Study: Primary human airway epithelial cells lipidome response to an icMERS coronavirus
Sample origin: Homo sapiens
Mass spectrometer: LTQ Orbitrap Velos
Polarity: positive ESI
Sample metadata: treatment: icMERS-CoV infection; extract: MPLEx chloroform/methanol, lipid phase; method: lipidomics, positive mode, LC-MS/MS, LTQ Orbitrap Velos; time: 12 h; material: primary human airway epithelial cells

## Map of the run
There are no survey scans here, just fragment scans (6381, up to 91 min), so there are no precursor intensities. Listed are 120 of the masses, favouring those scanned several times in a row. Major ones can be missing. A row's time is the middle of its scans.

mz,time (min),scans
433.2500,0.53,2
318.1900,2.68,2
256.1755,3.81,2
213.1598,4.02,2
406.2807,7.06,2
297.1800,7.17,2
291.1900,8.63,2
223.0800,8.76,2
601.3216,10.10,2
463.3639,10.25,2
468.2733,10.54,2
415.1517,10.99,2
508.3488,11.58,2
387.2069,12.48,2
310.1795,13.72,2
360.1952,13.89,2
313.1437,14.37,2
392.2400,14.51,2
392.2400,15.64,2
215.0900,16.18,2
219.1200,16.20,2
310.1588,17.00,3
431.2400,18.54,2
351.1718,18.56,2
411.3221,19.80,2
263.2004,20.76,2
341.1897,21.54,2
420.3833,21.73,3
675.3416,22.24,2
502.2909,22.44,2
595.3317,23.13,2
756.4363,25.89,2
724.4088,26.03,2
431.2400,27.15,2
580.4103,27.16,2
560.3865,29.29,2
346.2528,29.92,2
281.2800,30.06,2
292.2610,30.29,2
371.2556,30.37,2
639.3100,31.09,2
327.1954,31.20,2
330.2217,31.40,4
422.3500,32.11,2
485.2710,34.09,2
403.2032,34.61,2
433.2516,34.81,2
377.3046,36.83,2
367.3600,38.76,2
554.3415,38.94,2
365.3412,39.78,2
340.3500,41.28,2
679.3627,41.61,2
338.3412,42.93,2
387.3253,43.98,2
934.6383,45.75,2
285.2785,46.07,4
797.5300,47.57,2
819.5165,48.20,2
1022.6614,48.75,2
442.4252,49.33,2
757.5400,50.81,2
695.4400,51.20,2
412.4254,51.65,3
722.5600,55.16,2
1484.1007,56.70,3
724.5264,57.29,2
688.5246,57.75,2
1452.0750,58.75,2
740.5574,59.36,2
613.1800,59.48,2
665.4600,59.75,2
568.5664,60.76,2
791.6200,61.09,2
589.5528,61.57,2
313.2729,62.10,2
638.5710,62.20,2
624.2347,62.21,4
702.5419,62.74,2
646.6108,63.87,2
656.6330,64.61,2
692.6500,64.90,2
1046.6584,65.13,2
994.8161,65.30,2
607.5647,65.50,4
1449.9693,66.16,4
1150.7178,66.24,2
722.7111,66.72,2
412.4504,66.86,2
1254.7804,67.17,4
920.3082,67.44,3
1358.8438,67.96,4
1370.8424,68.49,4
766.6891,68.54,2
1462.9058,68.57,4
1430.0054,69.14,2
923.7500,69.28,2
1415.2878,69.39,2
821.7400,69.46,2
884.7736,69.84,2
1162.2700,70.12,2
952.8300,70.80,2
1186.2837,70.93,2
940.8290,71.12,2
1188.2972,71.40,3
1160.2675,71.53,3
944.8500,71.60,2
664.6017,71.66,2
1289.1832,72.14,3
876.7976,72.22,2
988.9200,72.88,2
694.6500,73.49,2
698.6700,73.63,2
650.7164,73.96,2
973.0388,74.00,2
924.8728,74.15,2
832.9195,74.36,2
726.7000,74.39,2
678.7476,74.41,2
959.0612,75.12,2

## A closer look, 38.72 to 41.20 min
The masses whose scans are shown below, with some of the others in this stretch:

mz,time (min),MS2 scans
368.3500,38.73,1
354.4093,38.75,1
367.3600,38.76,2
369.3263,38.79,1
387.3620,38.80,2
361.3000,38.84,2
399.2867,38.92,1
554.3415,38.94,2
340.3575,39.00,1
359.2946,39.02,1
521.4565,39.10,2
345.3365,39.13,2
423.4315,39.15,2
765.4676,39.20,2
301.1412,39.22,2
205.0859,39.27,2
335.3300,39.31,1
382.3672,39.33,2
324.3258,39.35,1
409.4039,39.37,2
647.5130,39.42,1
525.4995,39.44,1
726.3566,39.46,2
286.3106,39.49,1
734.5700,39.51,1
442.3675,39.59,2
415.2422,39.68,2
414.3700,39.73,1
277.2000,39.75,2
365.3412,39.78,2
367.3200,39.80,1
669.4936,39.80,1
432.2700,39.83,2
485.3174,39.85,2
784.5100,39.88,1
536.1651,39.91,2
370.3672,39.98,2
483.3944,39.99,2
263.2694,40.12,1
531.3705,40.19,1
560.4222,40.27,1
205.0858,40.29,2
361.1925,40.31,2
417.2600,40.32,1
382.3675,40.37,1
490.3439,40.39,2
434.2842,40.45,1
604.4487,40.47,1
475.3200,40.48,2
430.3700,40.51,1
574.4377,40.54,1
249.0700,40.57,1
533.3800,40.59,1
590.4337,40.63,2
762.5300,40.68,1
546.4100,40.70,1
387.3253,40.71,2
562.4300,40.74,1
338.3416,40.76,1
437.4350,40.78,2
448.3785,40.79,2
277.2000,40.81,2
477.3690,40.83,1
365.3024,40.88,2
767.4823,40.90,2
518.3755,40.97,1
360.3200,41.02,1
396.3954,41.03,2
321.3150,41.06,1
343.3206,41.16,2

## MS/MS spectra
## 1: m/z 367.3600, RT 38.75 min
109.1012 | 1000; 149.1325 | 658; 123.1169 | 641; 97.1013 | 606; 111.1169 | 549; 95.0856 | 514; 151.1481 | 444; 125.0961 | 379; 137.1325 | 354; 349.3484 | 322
Precursor loses H2O to 349.3484. Fragments with one fitting formula: 151.1481 C11H19+, 149.1325 C11H17+, 137.1325 C10H17+, 123.1169 C9H15+, 111.1169 C8H15+, 109.1012 C8H13+, 97.1013 C7H13+, 95.0856 C7H11+.

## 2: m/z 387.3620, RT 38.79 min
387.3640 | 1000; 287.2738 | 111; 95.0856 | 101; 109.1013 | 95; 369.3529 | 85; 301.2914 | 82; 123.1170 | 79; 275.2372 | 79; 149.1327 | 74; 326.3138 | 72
Ion C27H47O+, likely [M+H]+ of C27H46O; structure open. Confidence 0.86. Class: Steroids and steroid derivatives.
Candidates for C27H46O [M+H]+, with the chance of each: 0.11 CC(C)CCCC(C)C1CCC2C3CCC4CC(O)CCC4(C)C3=CCC12C; 0.89 not listed
Peak assignments: 387.3640: C27H47O+ (precursor); 369.3529: C27H45+ loss of H2O; 287.2738: C21H35+ loss of C6H12O; 275.2372: C19H31O+ loss of C8H16; 149.1327: C11H17+; 123.1170: C9H15+; 109.1013: C8H13+; 95.0856: C7H11+

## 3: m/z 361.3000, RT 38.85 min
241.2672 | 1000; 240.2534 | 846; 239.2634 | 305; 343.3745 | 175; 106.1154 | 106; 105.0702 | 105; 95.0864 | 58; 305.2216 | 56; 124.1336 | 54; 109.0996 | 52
Fragments with one fitting formula: 105.0702 C8H9+, 95.0864 C7H11+.

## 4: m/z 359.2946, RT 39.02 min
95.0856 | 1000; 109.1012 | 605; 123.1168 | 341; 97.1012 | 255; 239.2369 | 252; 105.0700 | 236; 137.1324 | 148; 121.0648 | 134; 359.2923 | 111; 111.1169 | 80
Composition C24H39O2+; not identified further. Confidence 0.99.
Candidates, with the chance of each: 0.07 1-Phenyloctadecane-1,3-dione, CCCCCCCCCCCCCCCC(=O)CC(=O)c1ccccc1 as [M+H]+; 0.04 [(2R)-2-hydroxy-2-phenylethyl] hexadecanoate, CCCCCCCCCCCCCCCC(=O)OCC(O)c1ccccc1 as [M+H-H2O]+; 0.03 (4-ethenylphenyl) hexadecanoate, C=Cc1ccc(OC(=O)CCCCCCCCCCCCCCC)cc1 as [M+H]+; 0.03 [(Z)-2-phenylethenyl] hexadecanoate, CCCCCCCCCCCCCCCC(=O)OC=Cc1ccccc1 as [M+H]+ (in silico); 0.83 not listed
Peak assignments: 359.2923: C24H39O2+ (precursor); 239.2369: C16H31O+ loss of C8H8O; 137.1324: C10H17+; 123.1168: C9H15+; 121.0648: C8H9O+; 111.1169: C8H15+; 109.1012: C8H13+; 105.0700: C8H9+; 97.1012: C7H13+; 95.0856: C7H11+

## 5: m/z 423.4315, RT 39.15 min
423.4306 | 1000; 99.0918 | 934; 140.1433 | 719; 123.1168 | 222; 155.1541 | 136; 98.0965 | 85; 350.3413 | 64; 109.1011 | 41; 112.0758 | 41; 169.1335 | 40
[M+H]+ of C27H54N2O; a weak lead is N-(2,2,6,6-tetramethylpiperidin-4-yl)octadecanamide, CCCCCCCCCCCCCCCCCC(=O)NC1CC(C)(C)NC(C)(C)C1 or something close to it. Confidence 0.65.
Peak assignments: 423.4306: C27H55N2O+ (precursor); 350.3413: C23H44NO+ loss of C4H11N; 169.1335: C9H17N2O+; 155.1541: C9H19N2+; 140.1433: C9H18N+; 123.1168: C9H15+; 112.0758: C6H10NO+; 109.1011: C8H13+; 99.0918: C5H11N2+; 98.0965: C6H12N+

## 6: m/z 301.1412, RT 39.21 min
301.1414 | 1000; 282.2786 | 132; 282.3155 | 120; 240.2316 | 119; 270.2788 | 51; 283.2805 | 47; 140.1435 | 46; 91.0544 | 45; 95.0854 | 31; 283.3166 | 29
Fragments with one fitting formula: 140.1435 C9H18N+, 95.0854 C7H11+, 91.0544 C7H7+. Often a marker: 91.0544 (benzyl or tropylium); isomers are possible.

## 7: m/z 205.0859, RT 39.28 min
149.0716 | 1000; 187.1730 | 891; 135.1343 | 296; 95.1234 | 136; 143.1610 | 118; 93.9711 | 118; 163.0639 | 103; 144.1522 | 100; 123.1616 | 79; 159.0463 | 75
Ion formula probably C12H13O3+. This scan alone may not settle the call. Some main peaks are unassigned, so the spectrum may be mixed.

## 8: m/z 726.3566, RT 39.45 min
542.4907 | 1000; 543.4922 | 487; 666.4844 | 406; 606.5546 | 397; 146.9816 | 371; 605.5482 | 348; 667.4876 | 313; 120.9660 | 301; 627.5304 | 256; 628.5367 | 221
Unknown.

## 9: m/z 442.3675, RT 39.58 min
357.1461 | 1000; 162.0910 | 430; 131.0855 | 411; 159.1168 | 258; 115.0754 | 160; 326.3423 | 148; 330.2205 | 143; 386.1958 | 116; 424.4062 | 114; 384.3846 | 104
Fragments with one fitting formula: 159.1168 C12H15+, 131.0855 C10H11+.

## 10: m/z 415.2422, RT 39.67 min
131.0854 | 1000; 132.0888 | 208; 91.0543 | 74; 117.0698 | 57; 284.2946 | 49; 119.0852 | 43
Fragments with one fitting formula: 131.0854 C10H11+, 117.0698 C9H9+, 91.0543 C7H7+.

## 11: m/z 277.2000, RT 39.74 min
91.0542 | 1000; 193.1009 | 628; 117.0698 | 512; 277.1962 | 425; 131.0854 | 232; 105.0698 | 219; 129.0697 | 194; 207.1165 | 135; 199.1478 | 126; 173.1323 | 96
Fragments with one fitting formula: 173.1323 C13H17+, 131.0854 C10H11+, 117.0698 C9H9+, 105.0698 C8H9+, 91.0542 C7H7+. Often a marker: 91.0542 (benzyl or tropylium); isomers are possible.

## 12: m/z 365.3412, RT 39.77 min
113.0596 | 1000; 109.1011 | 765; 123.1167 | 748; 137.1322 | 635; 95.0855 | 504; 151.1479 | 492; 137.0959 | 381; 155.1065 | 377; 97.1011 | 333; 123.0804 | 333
Composition C24H45O2+; not identified further. Confidence 0.96.
Peak assignments: 155.1065: C9H15O2+; 151.1479: C11H19+; 137.1322: C10H17+; 137.0959: C9H13O+; 123.1167: C9H15+; 123.0804: C8H11O+; 113.0596: C6H9O2+; 109.1011: C8H13+; 97.1011: C7H13+; 95.0855: C7H11+

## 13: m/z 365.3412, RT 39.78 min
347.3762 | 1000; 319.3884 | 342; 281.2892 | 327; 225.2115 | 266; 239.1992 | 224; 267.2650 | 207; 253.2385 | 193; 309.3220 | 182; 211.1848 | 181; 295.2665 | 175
Composition C24H45O2+; not identified further. This scan alone may not settle the call. Some main peaks are unassigned, so the spectrum may be mixed.

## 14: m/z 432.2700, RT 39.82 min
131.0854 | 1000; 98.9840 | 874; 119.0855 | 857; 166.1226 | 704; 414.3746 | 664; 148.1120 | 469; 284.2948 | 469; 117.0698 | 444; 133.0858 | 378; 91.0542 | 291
Fragments with one fitting formula: 148.1120 C10H14N+, 131.0854 C10H11+, 119.0855 C9H11+, 117.0698 C9H9+, 91.0542 C7H7+. Often a marker: 91.0542 (benzyl or tropylium); isomers are possible.

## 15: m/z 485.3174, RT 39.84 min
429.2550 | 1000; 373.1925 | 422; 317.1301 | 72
Ion formula probably C30H46O3P+. Confidence 0.64. Class: Benzene and substituted derivatives.
Peak assignments: 429.2550: C26H38O3P+ loss of C4H8; 373.1925: C22H30O3P+ loss of C8H16; 317.1301: C18H22O3P+ loss of C12H24

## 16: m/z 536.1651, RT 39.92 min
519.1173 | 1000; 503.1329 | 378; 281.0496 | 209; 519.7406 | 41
Reads as siloxane background ion. This scan alone may not settle the call. Confidence 0.93.

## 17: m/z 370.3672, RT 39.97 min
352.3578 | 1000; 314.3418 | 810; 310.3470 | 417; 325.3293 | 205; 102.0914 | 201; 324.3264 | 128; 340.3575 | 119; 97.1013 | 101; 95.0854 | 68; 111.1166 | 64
Ion formula probably C23H48NO2+. This scan alone may not settle the call. Confidence 0.64.
Peak assignments: 352.3578: C23H46NO+ loss of H2O; 340.3575: C22H46NO+ loss of CH2O; 324.3264: C21H42NO+ loss of C2H6O; 314.3418: C20H44NO+ loss of C3H4O; 310.3470: C21H44N+ loss of C2H4O2; 111.1166: C8H15+; 102.0914: C5H12NO+; 97.1013: C7H13+; 95.0854: C7H11+

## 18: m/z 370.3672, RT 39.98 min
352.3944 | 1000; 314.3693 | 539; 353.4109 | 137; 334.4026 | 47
Ion formula probably C23H48NO2+. This scan alone may not settle the call. Some main peaks are unassigned, so the spectrum may be mixed.

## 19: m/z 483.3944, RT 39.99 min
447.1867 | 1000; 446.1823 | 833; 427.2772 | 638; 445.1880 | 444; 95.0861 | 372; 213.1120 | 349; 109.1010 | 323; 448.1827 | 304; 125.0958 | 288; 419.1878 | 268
Fragments with one fitting formula: 109.1010 C8H13+, 95.0861 C7H11+.

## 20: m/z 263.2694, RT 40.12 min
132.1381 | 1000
Ion formula probably C14H35N2O2+. Confidence 0.74.
Peak assignments: 132.1381: C7H18NO+ loss of C7H17NO

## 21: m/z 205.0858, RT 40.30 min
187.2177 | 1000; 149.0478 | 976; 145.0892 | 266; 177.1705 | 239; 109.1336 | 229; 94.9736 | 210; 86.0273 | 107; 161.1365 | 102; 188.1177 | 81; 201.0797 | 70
Ion formula probably C12H13O3+. This scan alone may not settle the call. Some main peaks are unassigned, so the spectrum may be mixed.

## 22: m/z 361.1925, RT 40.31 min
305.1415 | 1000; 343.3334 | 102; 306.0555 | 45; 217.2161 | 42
Ion formula probably C21H30O3P+. This scan alone may not settle the call. Some main peaks are unassigned, so the spectrum may be mixed.

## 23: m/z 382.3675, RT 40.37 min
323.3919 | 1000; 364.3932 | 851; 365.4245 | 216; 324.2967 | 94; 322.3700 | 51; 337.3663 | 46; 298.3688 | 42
Composition C24H48NO2+; not identified further. This scan alone may not settle the call. Some main peaks are unassigned, so the spectrum may be mixed.

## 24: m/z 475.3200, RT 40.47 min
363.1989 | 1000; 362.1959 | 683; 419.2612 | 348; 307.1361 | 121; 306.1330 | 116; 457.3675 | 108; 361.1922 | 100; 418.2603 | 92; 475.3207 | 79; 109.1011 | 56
Fragments with one fitting formula: 109.1011 C8H13+.

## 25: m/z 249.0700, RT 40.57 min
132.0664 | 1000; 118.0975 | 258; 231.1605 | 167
Unknown.

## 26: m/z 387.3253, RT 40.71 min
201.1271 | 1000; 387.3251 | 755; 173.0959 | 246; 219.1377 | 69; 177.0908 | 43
Ion formula probably C26H43O2+. Confidence 0.64.
Peak assignments: 387.3251: C26H43O2+ (precursor); 219.1377: C14H19O2+ loss of C12H24; 201.1271: C14H17O+ loss of C12H26O; 177.0908: C11H13O2+; 173.0959: C12H13O+

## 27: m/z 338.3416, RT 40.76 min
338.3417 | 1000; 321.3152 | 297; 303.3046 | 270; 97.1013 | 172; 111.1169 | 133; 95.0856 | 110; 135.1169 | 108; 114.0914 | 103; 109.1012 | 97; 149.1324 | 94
Ion C22H44NO+, likely [M+H]+ of C22H43NO; structure open. Confidence 0.97. Class: Fatty Acyls.
Peak assignments: 338.3417: C22H44NO+ (precursor); 321.3152: C22H41O+ loss of NH3; 303.3046: C22H39+ loss of H2O + NH3; 149.1324: C11H17+; 135.1169: C10H15+; 114.0914: C6H12NO+; 111.1169: C8H15+; 109.1012: C8H13+; 97.1013: C7H13+; 95.0856: C7H11+

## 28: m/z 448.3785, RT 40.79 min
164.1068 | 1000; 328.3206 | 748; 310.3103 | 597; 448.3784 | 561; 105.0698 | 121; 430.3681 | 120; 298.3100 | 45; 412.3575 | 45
Formula only (level 4): C28H49NO3, [M+H]+.
Peak assignments: 448.3784: C28H50NO3+ (precursor); 430.3681: C28H48NO2+ loss of H2O; 412.3575: C28H46NO+ loss of 2 H2O; 328.3206: C20H42NO2+ loss of C8H8O; 310.3103: C20H40NO+ loss of C8H10O2; 298.3100: C19H40NO+ loss of C9H10O2; 164.1068: C10H14NO+; 105.0698: C8H9+

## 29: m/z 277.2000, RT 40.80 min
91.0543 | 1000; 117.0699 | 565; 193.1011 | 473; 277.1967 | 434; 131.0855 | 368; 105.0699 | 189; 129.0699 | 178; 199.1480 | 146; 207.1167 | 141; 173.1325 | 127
Fragments with one fitting formula: 173.1325 C13H17+, 131.0855 C10H11+, 117.0699 C9H9+, 105.0699 C8H9+, 91.0543 C7H7+. Often a marker: 91.0543 (benzyl or tropylium); isomers are possible.

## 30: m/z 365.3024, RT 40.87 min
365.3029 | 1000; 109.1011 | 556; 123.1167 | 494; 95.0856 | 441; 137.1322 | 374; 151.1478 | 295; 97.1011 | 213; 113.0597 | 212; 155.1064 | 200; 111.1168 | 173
The ion is best explained as C23H41O3+.
Peak assignments: 365.3029: C23H41O3+ (precursor); 155.1064: C9H15O2+; 151.1478: C11H19+; 137.1322: C10H17+; 123.1167: C9H15+; 113.0597: C6H9O2+; 111.1168: C8H15+; 109.1011: C8H13+; 97.1011: C7H13+; 95.0856: C7H11+

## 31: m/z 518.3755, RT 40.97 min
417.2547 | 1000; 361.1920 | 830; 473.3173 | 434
Precursor loses C2H7N to 473.3173. Tentative formulas, best first: C31H53NO3P+ 0.22.

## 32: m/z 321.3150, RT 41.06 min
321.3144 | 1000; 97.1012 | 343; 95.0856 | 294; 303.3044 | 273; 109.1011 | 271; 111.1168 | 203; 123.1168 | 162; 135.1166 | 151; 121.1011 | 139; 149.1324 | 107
Level 3: related to the [M+H-H2O]+ ion of Lactobacillic acid, CCCCCCC1CC1CCCCCCCCCC(=O)O, with +C3H6 (+42.0470 Da). 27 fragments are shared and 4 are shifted. Ion formula C22H41O+.
Peak assignments: 321.3144: C22H41O+ (precursor); 303.3044: C22H39+ loss of H2O; 149.1324: C11H17+ loss of C11H24O; 135.1166: C10H15+ loss of C12H26O; 123.1168: C9H15+ loss of C13H26O; 121.1011: C9H13+; 111.1168: C8H15+; 109.1011: C8H13+; 97.1012: C7H13+; 95.0856: C7H11+

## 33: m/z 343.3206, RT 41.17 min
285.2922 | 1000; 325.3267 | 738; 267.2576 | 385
Composition C21H43O3+; not identified further. This scan alone may not settle the call. Some main peaks are unassigned, so the spectrum may be mixed.

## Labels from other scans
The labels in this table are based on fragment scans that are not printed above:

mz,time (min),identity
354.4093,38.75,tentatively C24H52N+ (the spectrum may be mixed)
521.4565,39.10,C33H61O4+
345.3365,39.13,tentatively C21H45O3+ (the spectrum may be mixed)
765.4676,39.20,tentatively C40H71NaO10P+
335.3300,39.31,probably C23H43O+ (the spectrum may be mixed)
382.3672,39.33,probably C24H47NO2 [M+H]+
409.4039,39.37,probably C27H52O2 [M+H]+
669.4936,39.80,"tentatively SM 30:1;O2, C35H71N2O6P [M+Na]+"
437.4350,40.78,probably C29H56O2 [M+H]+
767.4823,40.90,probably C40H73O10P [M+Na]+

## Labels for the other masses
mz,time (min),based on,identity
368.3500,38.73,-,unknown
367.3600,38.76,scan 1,unknown
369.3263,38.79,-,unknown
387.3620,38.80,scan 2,probably C27H46O [M+H]+
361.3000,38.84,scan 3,unknown
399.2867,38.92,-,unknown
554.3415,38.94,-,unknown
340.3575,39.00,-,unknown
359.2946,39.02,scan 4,C24H39O2+
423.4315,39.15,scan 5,"tentatively N-(2,2,6,6-tetramethylpiperidin-4-yl)octadecanamide or an isomer, C27H54N2O [M+H]+, usually a lab contaminant"
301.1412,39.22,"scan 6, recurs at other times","unknown (perhaps background, or a peak's tail)"
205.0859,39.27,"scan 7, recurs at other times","tentatively C12H13O3+ (the spectrum may be mixed) (perhaps background, or a peak's tail)"
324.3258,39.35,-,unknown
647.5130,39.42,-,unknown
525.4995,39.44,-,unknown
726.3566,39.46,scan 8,unknown
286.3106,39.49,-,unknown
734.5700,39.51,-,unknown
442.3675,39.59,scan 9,unknown
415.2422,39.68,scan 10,unknown
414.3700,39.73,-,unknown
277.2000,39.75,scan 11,unknown
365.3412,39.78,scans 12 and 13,C24H45O2+
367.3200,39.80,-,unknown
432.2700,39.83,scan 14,unknown
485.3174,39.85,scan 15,tentatively C30H46O3P+
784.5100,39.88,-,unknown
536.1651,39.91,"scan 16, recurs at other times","probably a siloxane background ion (perhaps background, or a peak's tail)"
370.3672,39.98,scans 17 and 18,tentatively C23H48NO2+
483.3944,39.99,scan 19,unknown
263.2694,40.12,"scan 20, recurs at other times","tentatively C14H35N2O2+ (perhaps background, or a peak's tail)"
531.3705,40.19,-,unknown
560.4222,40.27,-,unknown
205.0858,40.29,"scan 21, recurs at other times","tentatively C12H13O3+ (the spectrum may be mixed) (perhaps background, or a peak's tail)"
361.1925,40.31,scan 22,tentatively C21H30O3P+ (the spectrum may be mixed)
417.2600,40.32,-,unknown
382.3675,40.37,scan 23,probably C24H48NO2+ (the spectrum may be mixed)
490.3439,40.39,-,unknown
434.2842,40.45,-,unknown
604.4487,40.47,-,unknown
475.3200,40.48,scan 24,unknown
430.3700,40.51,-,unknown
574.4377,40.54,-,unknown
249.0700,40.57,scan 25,unknown
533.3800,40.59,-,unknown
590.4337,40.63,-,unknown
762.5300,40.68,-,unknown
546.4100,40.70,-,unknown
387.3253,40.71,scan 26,tentatively C26H43O2+
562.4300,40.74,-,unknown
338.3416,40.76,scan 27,probably C22H43NO [M+H]+
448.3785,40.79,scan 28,probably C28H49NO3 [M+H]+
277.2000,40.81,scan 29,unknown
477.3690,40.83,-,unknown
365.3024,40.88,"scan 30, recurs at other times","C23H41O3+ (perhaps background, or a peak's tail)"
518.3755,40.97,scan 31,unknown
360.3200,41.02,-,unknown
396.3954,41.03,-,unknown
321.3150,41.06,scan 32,C22H41O+
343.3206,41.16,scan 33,probably C21H43O3+ (the spectrum may be mixed)